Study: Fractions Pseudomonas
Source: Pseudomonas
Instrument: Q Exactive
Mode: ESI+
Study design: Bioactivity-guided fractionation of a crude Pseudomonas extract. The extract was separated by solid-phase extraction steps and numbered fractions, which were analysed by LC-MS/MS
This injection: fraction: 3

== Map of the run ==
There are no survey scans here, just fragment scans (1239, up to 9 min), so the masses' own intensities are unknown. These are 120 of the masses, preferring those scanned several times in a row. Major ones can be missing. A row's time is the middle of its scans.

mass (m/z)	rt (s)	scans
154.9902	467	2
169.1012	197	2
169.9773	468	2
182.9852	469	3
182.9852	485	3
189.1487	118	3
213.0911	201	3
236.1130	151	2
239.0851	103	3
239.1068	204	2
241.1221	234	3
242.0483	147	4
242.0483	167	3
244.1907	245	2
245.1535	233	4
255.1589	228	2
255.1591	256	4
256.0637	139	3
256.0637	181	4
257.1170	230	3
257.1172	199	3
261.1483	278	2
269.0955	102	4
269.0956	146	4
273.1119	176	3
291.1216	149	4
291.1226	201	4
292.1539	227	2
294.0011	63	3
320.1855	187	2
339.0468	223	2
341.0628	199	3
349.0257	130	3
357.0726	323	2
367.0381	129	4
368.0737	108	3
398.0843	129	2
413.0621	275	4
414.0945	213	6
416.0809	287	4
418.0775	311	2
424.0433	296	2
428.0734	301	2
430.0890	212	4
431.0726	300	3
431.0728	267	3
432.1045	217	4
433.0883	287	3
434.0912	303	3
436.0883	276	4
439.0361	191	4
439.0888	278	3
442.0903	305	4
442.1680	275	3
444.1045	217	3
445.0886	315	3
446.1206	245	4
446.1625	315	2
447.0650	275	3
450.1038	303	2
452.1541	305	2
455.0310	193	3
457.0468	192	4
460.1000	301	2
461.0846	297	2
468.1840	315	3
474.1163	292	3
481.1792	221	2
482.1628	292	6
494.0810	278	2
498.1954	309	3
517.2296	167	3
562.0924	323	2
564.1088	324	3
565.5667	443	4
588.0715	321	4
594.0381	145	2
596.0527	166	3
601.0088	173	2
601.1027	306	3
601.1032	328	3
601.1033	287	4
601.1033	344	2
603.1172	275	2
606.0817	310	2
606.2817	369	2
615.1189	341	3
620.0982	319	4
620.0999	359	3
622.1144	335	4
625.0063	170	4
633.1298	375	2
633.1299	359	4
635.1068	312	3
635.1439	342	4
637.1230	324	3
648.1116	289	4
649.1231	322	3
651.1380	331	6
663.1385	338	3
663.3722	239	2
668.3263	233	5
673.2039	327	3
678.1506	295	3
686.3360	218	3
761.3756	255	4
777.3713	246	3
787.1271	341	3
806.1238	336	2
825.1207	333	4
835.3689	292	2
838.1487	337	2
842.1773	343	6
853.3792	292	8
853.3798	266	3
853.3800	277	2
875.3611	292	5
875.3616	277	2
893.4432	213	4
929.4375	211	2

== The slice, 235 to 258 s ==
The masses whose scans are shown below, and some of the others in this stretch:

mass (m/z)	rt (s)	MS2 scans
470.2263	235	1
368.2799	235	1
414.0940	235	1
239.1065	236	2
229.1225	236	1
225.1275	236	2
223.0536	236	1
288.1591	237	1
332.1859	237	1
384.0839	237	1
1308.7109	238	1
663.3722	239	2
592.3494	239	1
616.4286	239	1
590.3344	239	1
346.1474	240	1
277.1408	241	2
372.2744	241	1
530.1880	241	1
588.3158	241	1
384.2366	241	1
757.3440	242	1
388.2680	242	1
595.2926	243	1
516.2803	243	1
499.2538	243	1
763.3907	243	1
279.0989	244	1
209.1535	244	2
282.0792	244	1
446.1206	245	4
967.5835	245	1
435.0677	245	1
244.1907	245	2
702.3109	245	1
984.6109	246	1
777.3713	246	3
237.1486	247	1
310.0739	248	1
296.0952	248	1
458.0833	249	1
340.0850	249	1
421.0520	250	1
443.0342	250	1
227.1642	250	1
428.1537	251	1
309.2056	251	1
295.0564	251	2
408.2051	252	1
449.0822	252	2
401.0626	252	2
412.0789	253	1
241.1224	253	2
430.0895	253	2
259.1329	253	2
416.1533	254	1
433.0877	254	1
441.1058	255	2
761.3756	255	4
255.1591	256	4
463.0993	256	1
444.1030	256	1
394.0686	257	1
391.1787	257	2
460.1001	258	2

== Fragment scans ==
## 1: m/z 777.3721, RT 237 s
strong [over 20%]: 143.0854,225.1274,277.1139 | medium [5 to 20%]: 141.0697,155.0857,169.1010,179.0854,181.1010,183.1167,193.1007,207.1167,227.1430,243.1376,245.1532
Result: By mass alone: 169.1010 C13H13+, 155.0857 C12H11+, 143.0854 C11H11+, 141.0697 C11H9+. Formula: undetermined. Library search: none.

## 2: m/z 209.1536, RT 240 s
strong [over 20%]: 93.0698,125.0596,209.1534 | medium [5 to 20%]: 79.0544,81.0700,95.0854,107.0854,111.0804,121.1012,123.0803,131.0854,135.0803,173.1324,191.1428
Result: Composition C13H21O2+; not identified further.
Fragment ions:
- 79.0544 C6H7+
- 81.0700 C6H9+
- 93.0698 C7H9+
- 95.0854 C7H11+
- 107.0854 C8H11+
- 111.0804 C7H11O+ loss of C6H10O
- 121.1012 C9H13+ loss of C4H8O2
- 123.0803 C8H11O+ loss of C5H10O
- 125.0596 C7H9O2+ loss of C6H12
- 131.0854 C10H11+
- 135.0803 C9H11O+ loss of C4H10O
- 173.1324 C13H17+ loss of 2 H2O
- 191.1428 C13H19O+ loss of H2O
- 209.1534 C13H21O2+ (precursor)

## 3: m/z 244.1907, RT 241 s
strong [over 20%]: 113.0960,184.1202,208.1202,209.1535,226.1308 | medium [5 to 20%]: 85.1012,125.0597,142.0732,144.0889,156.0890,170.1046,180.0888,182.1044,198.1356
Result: Composition C13H26NO3+; not identified further. Some main peaks are unassigned, so the spectrum may be mixed.

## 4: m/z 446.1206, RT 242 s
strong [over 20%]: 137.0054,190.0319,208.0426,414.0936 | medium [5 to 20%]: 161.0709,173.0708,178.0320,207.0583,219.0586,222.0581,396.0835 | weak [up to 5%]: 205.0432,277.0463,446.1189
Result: C21H24N3O4S2+; most likely C21H23N3O4S2 as [M+H]+. No structure assigned.
Fragment ions:
- 137.0054 C7H5OS+
- 161.0709 C9H9N2O+
- 173.0708 C10H9N2O+
- 178.0320 C9H8NOS+
- 190.0319 C10H8NOS+
- 207.0583 C10H11N2OS+
- 208.0426 C10H10NO2S+
- 219.0586 C11H11N2OS+
- 222.0581 C11H12NO2S+
- 396.0835 C20H18N3O2S2+
- 414.0936 C20H20N3O3S2+ loss of CH4O
- 446.1189 C21H24N3O4S2+ (precursor)

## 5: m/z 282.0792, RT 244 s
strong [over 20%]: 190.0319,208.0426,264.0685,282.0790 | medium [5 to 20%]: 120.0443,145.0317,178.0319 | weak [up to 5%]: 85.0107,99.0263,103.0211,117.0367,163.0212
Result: Ion formula probably C13H16NO4S+.
Fragment ions:
- 120.0443 C7H6NO+
- 145.0317 C6H9O2S+
- 178.0319 C9H8NOS+
- 190.0319 C10H8NOS+ loss of C3H8O3
- 208.0426 C10H10NO2S+ loss of C3H6O2
- 264.0685 C13H14NO3S+ loss of H2O
- 282.0790 C13H16NO4S+ (precursor)

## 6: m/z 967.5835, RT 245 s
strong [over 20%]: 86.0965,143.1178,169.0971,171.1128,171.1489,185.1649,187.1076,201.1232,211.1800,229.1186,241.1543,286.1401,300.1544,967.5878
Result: By mass alone: 86.0965 C5H12N+. Formula: undetermined. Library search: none.

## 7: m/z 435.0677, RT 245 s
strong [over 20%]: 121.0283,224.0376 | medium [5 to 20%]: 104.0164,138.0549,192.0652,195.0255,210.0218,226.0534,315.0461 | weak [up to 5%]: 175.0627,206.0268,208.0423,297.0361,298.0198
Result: Ranked ion formulas (unconfirmed): C19H19N2O6S2+ 0.47. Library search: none.

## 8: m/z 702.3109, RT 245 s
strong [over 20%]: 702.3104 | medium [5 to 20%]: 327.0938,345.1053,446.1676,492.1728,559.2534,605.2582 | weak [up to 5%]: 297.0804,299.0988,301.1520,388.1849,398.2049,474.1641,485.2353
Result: C35H45N5NaO9+; most likely C35H45N5O9 as [M+Na]+. No structure assigned. Class: Carboxylic acids and derivatives.
Fragment ions:
- 297.0804 C9H14N4NaO6+
- 702.3104 C35H45N5NaO9+ (precursor)

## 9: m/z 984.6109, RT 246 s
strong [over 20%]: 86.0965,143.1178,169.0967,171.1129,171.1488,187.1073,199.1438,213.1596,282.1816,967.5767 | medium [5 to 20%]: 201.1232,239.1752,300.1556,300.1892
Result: By mass alone: 171.1129 C8H15N2O2+, 86.0965 C5H12N+. Formula: undetermined. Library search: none.

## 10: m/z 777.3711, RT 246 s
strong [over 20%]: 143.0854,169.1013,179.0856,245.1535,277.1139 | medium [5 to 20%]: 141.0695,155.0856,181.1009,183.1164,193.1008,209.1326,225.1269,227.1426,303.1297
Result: By mass alone: 169.1013 C13H13+, 155.0856 C12H11+, 143.0854 C11H11+, 141.0695 C11H9+. Formula: undetermined. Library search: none.

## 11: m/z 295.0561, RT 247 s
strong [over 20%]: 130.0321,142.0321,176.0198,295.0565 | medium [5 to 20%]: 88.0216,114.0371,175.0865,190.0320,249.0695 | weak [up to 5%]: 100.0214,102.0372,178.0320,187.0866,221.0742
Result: C13H15N2O2S2+; most likely C13H14N2O2S2 as [M+H]+. No structure assigned.
Possible structures for C13H14N2O2S2 [M+H]+ (probability):
- CN1C(=O)CSC1C1CSC(c2ccccc2O)=N1 (in silico) (0.19)
- none of these (0.81)
Fragment ions:
- 88.0216 C3H6NS+
- 100.0214 C4H6NS+
- 114.0371 C5H8NS+
- 130.0321 C5H8NOS+
- 142.0321 C6H8NOS+
- 175.0865 C10H11N2O+
- 176.0198 C6H10NOS2+
- 190.0320 C10H8NOS+
- 221.0742 C11H13N2OS+ loss of C2H2OS
- 249.0695 C12H13N2O2S+ loss of CH2S
- 295.0565 C13H15N2O2S2+ (precursor)

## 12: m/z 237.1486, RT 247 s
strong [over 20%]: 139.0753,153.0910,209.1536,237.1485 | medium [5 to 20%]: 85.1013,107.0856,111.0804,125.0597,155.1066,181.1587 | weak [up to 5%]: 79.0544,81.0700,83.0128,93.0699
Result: Composition C14H21O3+; not identified further.
Fragment ions:
- 79.0544 C6H7+
- 83.0128 C4H3O2+
- 85.1013 C6H13+
- 93.0699 C7H9+
- 107.0856 C8H11+
- 111.0804 C7H11O+
- 125.0597 C7H9O2+
- 139.0753 C8H11O2+ loss of C6H10O
- 153.0910 C9H13O2+ loss of C5H8O
- 155.1066 C9H15O2+ loss of C5H6O
- 181.1587 C12H21O+ loss of C2O2
- 209.1536 C13H21O2+ loss of CO
- 237.1485 C14H21O3+ (precursor)

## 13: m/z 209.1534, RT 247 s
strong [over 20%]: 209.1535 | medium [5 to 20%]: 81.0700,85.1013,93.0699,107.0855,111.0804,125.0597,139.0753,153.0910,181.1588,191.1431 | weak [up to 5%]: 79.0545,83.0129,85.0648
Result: Composition C13H21O2+; not identified further.
Fragment ions:
- 79.0545 C6H7+
- 81.0700 C6H9+
- 83.0129 C4H3O2+
- 85.0648 C5H9O+
- 85.1013 C6H13+
- 93.0699 C7H9+
- 107.0855 C8H11+
- 111.0804 C7H11O+ loss of C6H10O
- 125.0597 C7H9O2+ loss of C6H12
- 139.0753 C8H11O2+ loss of C5H10
- 153.0910 C9H13O2+ loss of C4H8
- 181.1588 C12H21O+ loss of CO
- 191.1431 C13H19O+ loss of H2O
- 209.1535 C13H21O2+ (precursor)

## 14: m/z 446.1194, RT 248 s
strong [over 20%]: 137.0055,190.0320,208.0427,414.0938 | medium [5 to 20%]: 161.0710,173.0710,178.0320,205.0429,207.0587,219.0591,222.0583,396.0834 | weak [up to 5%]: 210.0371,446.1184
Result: C21H24N3O4S2+; most likely C21H23N3O4S2 as [M+H]+. No structure assigned.
Fragment ions:
- 137.0055 C7H5OS+
- 161.0710 C9H9N2O+
- 173.0710 C10H9N2O+
- 178.0320 C9H8NOS+
- 190.0320 C10H8NOS+
- 205.0429 C10H9N2OS+
- 207.0587 C10H11N2OS+
- 208.0427 C10H10NO2S+
- 219.0591 C11H11N2OS+
- 222.0583 C11H12NO2S+
- 396.0834 C20H18N3O2S2+
- 414.0938 C20H20N3O3S2+ loss of CH4O
- 446.1184 C21H24N3O4S2+ (precursor)

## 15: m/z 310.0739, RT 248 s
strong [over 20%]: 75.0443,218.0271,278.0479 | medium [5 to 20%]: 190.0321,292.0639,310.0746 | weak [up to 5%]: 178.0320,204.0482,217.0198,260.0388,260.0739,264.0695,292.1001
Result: C14H16NO5S+; most likely C14H15NO5S as [M+H]+. No structure assigned. Class: Benzothiophenes.
Fragment ions:
- 75.0443 C3H7O2+
- 190.0321 C10H8NOS+
- 218.0271 C11H8NO2S+ loss of C3H8O3
- 278.0479 C13H12NO4S+ loss of CH4O
- 292.0639 C14H14NO4S+ loss of H2O
- 310.0746 C14H16NO5S+ (precursor)

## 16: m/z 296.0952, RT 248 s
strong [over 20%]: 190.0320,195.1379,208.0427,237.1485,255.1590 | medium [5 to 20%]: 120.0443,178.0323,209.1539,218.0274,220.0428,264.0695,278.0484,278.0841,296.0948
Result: Neutral losses: H2O to 278.0841. Formula: undetermined. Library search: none.

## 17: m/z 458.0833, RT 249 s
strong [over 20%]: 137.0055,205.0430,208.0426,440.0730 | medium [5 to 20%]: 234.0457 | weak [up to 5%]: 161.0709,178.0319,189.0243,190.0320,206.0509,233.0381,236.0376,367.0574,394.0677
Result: Neutral losses: H2O to 440.0730. Ranked ion formulas (unconfirmed): C21H20N3O5S2+ 0.60. Top candidate: [M+H]+ of C21H19N3O5S2. Under C21H20N3O5S2+: fragment formulas: 440.0730 C21H18N3O4S2+, 208.0426 C10H10NO2S+, 205.0430 C10H9N2OS+, 190.0320 C10H8NOS+, 137.0055 C7H5OS+. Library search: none.

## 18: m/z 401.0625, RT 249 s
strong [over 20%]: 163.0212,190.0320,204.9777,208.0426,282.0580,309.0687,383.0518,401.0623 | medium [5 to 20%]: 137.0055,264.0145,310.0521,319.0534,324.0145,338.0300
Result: C19H17N2O4S2+; most likely C19H16N2O4S2 as [M+H]+. No structure assigned.
Fragment ions:
- 137.0055 C7H5OS+
- 163.0212 C9H7OS+
- 190.0320 C10H8NOS+
- 208.0426 C10H10NO2S+
- 264.0145 C12H10NO2S2+
- 282.0580 C16H12NO2S+
- 309.0687 C17H13N2O2S+ loss of C2H4O2S
- 310.0521 C17H12NO3S+ loss of C2H5NOS
- 319.0534 C18H11N2O2S+
- 324.0145 C17H10NO2S2+ loss of C2H7NO2
- 338.0300 C18H12NO2S2+ loss of CH5NO2
- 383.0518 C19H15N2O3S2+ loss of H2O
- 401.0623 C19H17N2O4S2+ (precursor)

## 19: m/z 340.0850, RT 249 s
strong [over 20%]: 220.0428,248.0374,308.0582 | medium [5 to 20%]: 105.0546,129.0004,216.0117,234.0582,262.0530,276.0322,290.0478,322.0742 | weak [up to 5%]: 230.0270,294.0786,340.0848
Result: Ion formula probably C15H18NO6S+.
Possible structures for C15H17NO6S [M+H]+ (probability):
- CCOC(=O)c1c(NC(=O)CCC(=O)O)sc2c1CCCC2=O (0.11)
- COC(=O)C=C(Nc1sc2c(c1C(=O)OC)CCC2)C(=O)OC (0.06)
- CCOC(=O)c1c(NC(=O)C(O)CCC(=O)O)sc2c1C=CC2 (in silico) (0.04)
- none of these (0.79)
Fragment ions:
- 105.0546 C4H9O3+
- 129.0004 C5H5O2S+
- 220.0428 C11H10NO2S+
- 234.0582 C12H12NO2S+
- 248.0374 C12H10NO3S+ loss of C3H8O3
- 262.0530 C13H12NO3S+ loss of C2H6O3
- 276.0322 C13H10NO4S+
- 290.0478 C14H12NO4S+
- 308.0582 C14H14NO5S+ loss of CH4O
- 322.0742 C15H16NO5S+ loss of H2O
- 340.0848 C15H18NO6S+ (precursor)

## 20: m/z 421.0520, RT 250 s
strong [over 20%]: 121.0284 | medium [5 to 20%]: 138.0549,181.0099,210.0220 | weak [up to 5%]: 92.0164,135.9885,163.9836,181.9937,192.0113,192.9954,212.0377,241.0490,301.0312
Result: Ion formula probably C18H17N2O6S2+.
Fragment ions:
- 121.0284 C7H5O2+
- 138.0549 C7H8NO2+
- 210.0220 C9H8NO3S+
- 301.0312 C11H13N2O4S2+

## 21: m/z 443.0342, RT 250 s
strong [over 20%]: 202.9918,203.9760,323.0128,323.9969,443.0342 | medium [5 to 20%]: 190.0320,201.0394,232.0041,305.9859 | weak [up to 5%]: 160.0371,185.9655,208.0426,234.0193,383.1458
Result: Ranked ion formulas (unconfirmed): C18H16N2NaO6S2+ 0.10. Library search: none.

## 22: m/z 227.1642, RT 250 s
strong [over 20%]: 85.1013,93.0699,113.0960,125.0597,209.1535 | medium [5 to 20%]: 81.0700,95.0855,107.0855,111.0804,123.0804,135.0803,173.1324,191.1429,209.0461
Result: Composition C13H23O3+; not identified further.
Fragment ions:
- 81.0700 C6H9+
- 85.1013 C6H13+
- 93.0699 C7H9+
- 95.0855 C7H11+
- 107.0855 C8H11+
- 111.0804 C7H11O+
- 113.0960 C7H13O+
- 123.0804 C8H11O+
- 125.0597 C7H9O2+
- 173.1324 C13H17+ loss of 3 H2O
- 191.1429 C13H19O+ loss of 2 H2O
- 209.1535 C13H21O2+ loss of H2O

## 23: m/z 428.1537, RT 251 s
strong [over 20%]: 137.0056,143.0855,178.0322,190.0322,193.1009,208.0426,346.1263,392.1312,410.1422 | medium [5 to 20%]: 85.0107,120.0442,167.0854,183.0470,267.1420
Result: C23H26NO5S+; most likely C23H25NO5S as [M+H]+. No structure assigned.
Fragment ions:
- 85.0107 C4H5S+
- 120.0442 C7H6NO+
- 137.0056 C7H5OS+
- 143.0855 C11H11+
- 167.0854 C13H11+
- 178.0322 C9H8NOS+
- 183.0470 C9H11O2S+
- 190.0322 C10H8NOS+
- 193.1009 C15H13+
- 208.0426 C10H10NO2S+
- 346.1263 C22H20NOS+
- 392.1312 C23H22NO3S+ loss of 2 H2O
- 410.1422 C23H24NO4S+ loss of H2O

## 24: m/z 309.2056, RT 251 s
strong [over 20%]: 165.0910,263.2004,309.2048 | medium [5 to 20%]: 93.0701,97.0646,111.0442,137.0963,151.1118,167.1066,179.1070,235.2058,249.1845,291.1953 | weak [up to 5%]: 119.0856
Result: Ion formula probably C18H29O4+.
Fragment ions:
- 93.0701 C7H9+
- 97.0646 C6H9O+
- 111.0442 C6H7O2+
- 119.0856 C9H11+
- 137.0963 C9H13O+
- 151.1118 C10H15O+
- 165.0910 C10H13O2+
- 167.1066 C10H15O2+
- 179.1070 C11H15O2+
- 235.2058 C16H27O+ loss of C2H2O3
- 249.1845 C16H25O2+ loss of C2H4O2
- 263.2004 C17H27O2+ loss of CH2O2
- 291.1953 C18H27O3+ loss of H2O
- 309.2048 C18H29O4+ (precursor)

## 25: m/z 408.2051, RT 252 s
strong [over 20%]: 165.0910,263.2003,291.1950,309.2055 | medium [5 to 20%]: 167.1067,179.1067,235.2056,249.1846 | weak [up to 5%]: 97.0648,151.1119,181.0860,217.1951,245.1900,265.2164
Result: Ranked ion formulas (unconfirmed): C20H31N3O4P+ 0.15; C21H31ClN3O3+ 0.09. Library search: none.

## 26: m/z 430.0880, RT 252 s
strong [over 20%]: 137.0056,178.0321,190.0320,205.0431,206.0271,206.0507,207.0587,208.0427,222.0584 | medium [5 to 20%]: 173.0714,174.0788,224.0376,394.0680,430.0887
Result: Ion formula probably C20H20N3O4S2+.
Fragment ions:
- 137.0056 C7H5OS+
- 173.0714 C10H9N2O+
- 174.0788 C10H10N2O+•
- 178.0321 C9H8NOS+
- 190.0320 C10H8NOS+
- 205.0431 C10H9N2OS+
- 206.0271 C10H8NO2S+
- 206.0507 C10H10N2OS+•
- 207.0587 C10H11N2OS+
- 208.0427 C10H10NO2S+
- 222.0584 C11H12NO2S+
- 224.0376 C10H10NO3S+
- 394.0680 C20H16N3O2S2+ loss of 2 H2O
- 430.0887 C20H20N3O4S2+ (precursor)

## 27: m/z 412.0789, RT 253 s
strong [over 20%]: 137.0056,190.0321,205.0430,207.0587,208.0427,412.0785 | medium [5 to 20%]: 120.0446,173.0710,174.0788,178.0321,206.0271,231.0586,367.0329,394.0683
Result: Ion formula probably C20H18N3O3S2+.
Fragment ions:
- 120.0446 C7H6NO+
- 137.0056 C7H5OS+
- 173.0710 C10H9N2O+
- 178.0321 C9H8NOS+
- 190.0321 C10H8NOS+
- 205.0430 C10H9N2OS+
- 206.0271 C10H8NO2S+
- 207.0587 C10H11N2OS+
- 208.0427 C10H10NO2S+
- 231.0586 C12H11N2OS+
- 394.0683 C20H16N3O2S2+ loss of H2O
- 412.0785 C20H18N3O3S2+ (precursor)

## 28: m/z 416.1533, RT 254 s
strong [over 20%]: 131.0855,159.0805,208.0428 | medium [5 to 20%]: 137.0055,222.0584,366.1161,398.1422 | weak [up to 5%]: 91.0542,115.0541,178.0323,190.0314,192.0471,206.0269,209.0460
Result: Ranked ion formulas (unconfirmed): C22H26NO5S+ 0.84. Under C22H26NO5S+: fragments: 398.1422 C22H24NO4S+, 366.1161 C21H20NO3S+, 222.0584 C11H12NO2S+, 208.0428 C10H10NO2S+, 159.0805 C11H11O+, 137.0055 C7H5OS+, 131.0855 C10H11+, 91.0542 C7H7+. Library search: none.

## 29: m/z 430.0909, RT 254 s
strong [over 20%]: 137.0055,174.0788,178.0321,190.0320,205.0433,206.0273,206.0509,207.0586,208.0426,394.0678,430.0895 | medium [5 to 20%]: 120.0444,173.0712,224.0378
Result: Ion formula probably C20H20N3O4S2+.
Fragment ions:
- 120.0444 C7H6NO+
- 137.0055 C7H5OS+
- 173.0712 C10H9N2O+
- 174.0788 C10H10N2O+•
- 178.0321 C9H8NOS+
- 190.0320 C10H8NOS+
- 205.0433 C10H9N2OS+
- 206.0273 C10H8NO2S+
- 206.0509 C10H10N2OS+•
- 207.0586 C10H11N2OS+
- 208.0426 C10H10NO2S+
- 224.0378 C10H10NO3S+
- 394.0678 C20H16N3O2S2+ loss of 2 H2O
- 430.0895 C20H20N3O4S2+ (precursor)

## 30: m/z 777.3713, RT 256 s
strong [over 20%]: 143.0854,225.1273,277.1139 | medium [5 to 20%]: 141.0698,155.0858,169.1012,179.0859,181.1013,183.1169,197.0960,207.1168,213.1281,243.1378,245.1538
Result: By mass alone: 169.1012 C13H13+, 155.0858 C12H11+, 143.0854 C11H11+, 141.0698 C11H9+. Formula: undetermined. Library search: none.

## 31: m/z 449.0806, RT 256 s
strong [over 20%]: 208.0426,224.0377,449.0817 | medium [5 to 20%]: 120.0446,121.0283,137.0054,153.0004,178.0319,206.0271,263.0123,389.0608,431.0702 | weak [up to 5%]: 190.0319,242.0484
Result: Ion formula probably C20H21N2O6S2+. Another ion of the same compound would help confirm this.
Fragment ions:
- 120.0446 C7H6NO+
- 121.0283 C7H5O2+
- 137.0054 C7H5OS+
- 153.0004 C7H5O2S+
- 178.0319 C9H8NOS+
- 190.0319 C10H8NOS+
- 206.0271 C10H8NO2S+
- 208.0426 C10H10NO2S+
- 224.0377 C10H10NO3S+
- 242.0484 C10H12NO4S+
- 263.0123 C11H7N2O4S+
- 389.0608 C18H17N2O4S2+ loss of C2H4O2
- 449.0817 C20H21N2O6S2+ (precursor)

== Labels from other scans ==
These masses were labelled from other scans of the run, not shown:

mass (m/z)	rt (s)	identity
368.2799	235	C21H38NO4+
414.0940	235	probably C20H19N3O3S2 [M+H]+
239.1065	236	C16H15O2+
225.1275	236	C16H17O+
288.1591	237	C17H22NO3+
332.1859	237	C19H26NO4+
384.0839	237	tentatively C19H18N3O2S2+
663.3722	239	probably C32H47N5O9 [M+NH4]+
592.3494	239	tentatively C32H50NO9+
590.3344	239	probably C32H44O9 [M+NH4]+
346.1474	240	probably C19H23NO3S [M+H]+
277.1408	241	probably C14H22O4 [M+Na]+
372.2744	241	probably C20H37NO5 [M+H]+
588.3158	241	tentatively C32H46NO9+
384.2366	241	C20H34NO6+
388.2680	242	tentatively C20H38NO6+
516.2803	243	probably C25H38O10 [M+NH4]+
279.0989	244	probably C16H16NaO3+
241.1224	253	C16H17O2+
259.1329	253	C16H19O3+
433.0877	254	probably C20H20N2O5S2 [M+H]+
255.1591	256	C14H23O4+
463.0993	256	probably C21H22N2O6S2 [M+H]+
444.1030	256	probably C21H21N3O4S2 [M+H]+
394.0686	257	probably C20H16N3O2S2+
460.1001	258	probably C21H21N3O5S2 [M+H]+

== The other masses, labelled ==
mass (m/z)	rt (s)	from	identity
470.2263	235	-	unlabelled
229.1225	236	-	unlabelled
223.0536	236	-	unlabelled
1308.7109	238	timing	probably [2M+NH4]+ of the molecule that gives 663.3722 (C32H47N5O9)
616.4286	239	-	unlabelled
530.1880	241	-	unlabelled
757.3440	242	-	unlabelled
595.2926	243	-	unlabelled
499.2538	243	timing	probably [M+H]+ of the molecule that gives 516.2803 (C25H38O10)
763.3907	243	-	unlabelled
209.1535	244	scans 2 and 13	C13H21O2+
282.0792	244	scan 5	tentatively C13H16NO4S+
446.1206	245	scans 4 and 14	probably C21H23N3O4S2 [M+H]+
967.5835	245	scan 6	unlabelled
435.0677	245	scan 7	unlabelled
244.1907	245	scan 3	probably C13H26NO3+ (the spectrum may be mixed)
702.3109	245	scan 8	probably C35H45N5O9 [M+Na]+
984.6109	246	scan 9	unlabelled
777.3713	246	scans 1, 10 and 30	unlabelled
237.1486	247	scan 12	C14H21O3+
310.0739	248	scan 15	probably C14H15NO5S [M+H]+
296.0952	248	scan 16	unlabelled
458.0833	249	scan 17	unlabelled
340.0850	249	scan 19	tentatively C15H18NO6S+
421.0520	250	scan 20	tentatively C18H17N2O6S2+
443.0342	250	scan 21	unlabelled
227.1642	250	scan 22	C13H23O3+
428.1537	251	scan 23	probably C23H25NO5S [M+H]+
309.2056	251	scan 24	tentatively C18H29O4+
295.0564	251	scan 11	probably C13H14N2O2S2 [M+H]+
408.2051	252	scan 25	unlabelled
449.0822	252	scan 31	tentatively C20H21N2O6S2+
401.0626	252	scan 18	probably C19H16N2O4S2 [M+H]+
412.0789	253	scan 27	tentatively C20H18N3O3S2+
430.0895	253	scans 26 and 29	tentatively C20H20N3O4S2+
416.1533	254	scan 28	unlabelled
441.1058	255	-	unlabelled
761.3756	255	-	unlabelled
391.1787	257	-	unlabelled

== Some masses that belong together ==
- At 239 s, 2 masses probably come from one molecule, C32H47N5O9: 663.3722 [M+NH4]+ and 1308.7109 [2M+NH4]+.
- At 243 s, 2 masses probably come from one molecule, C25H38O10: 516.2803 [M+NH4]+ and 499.2538 [M+H]+.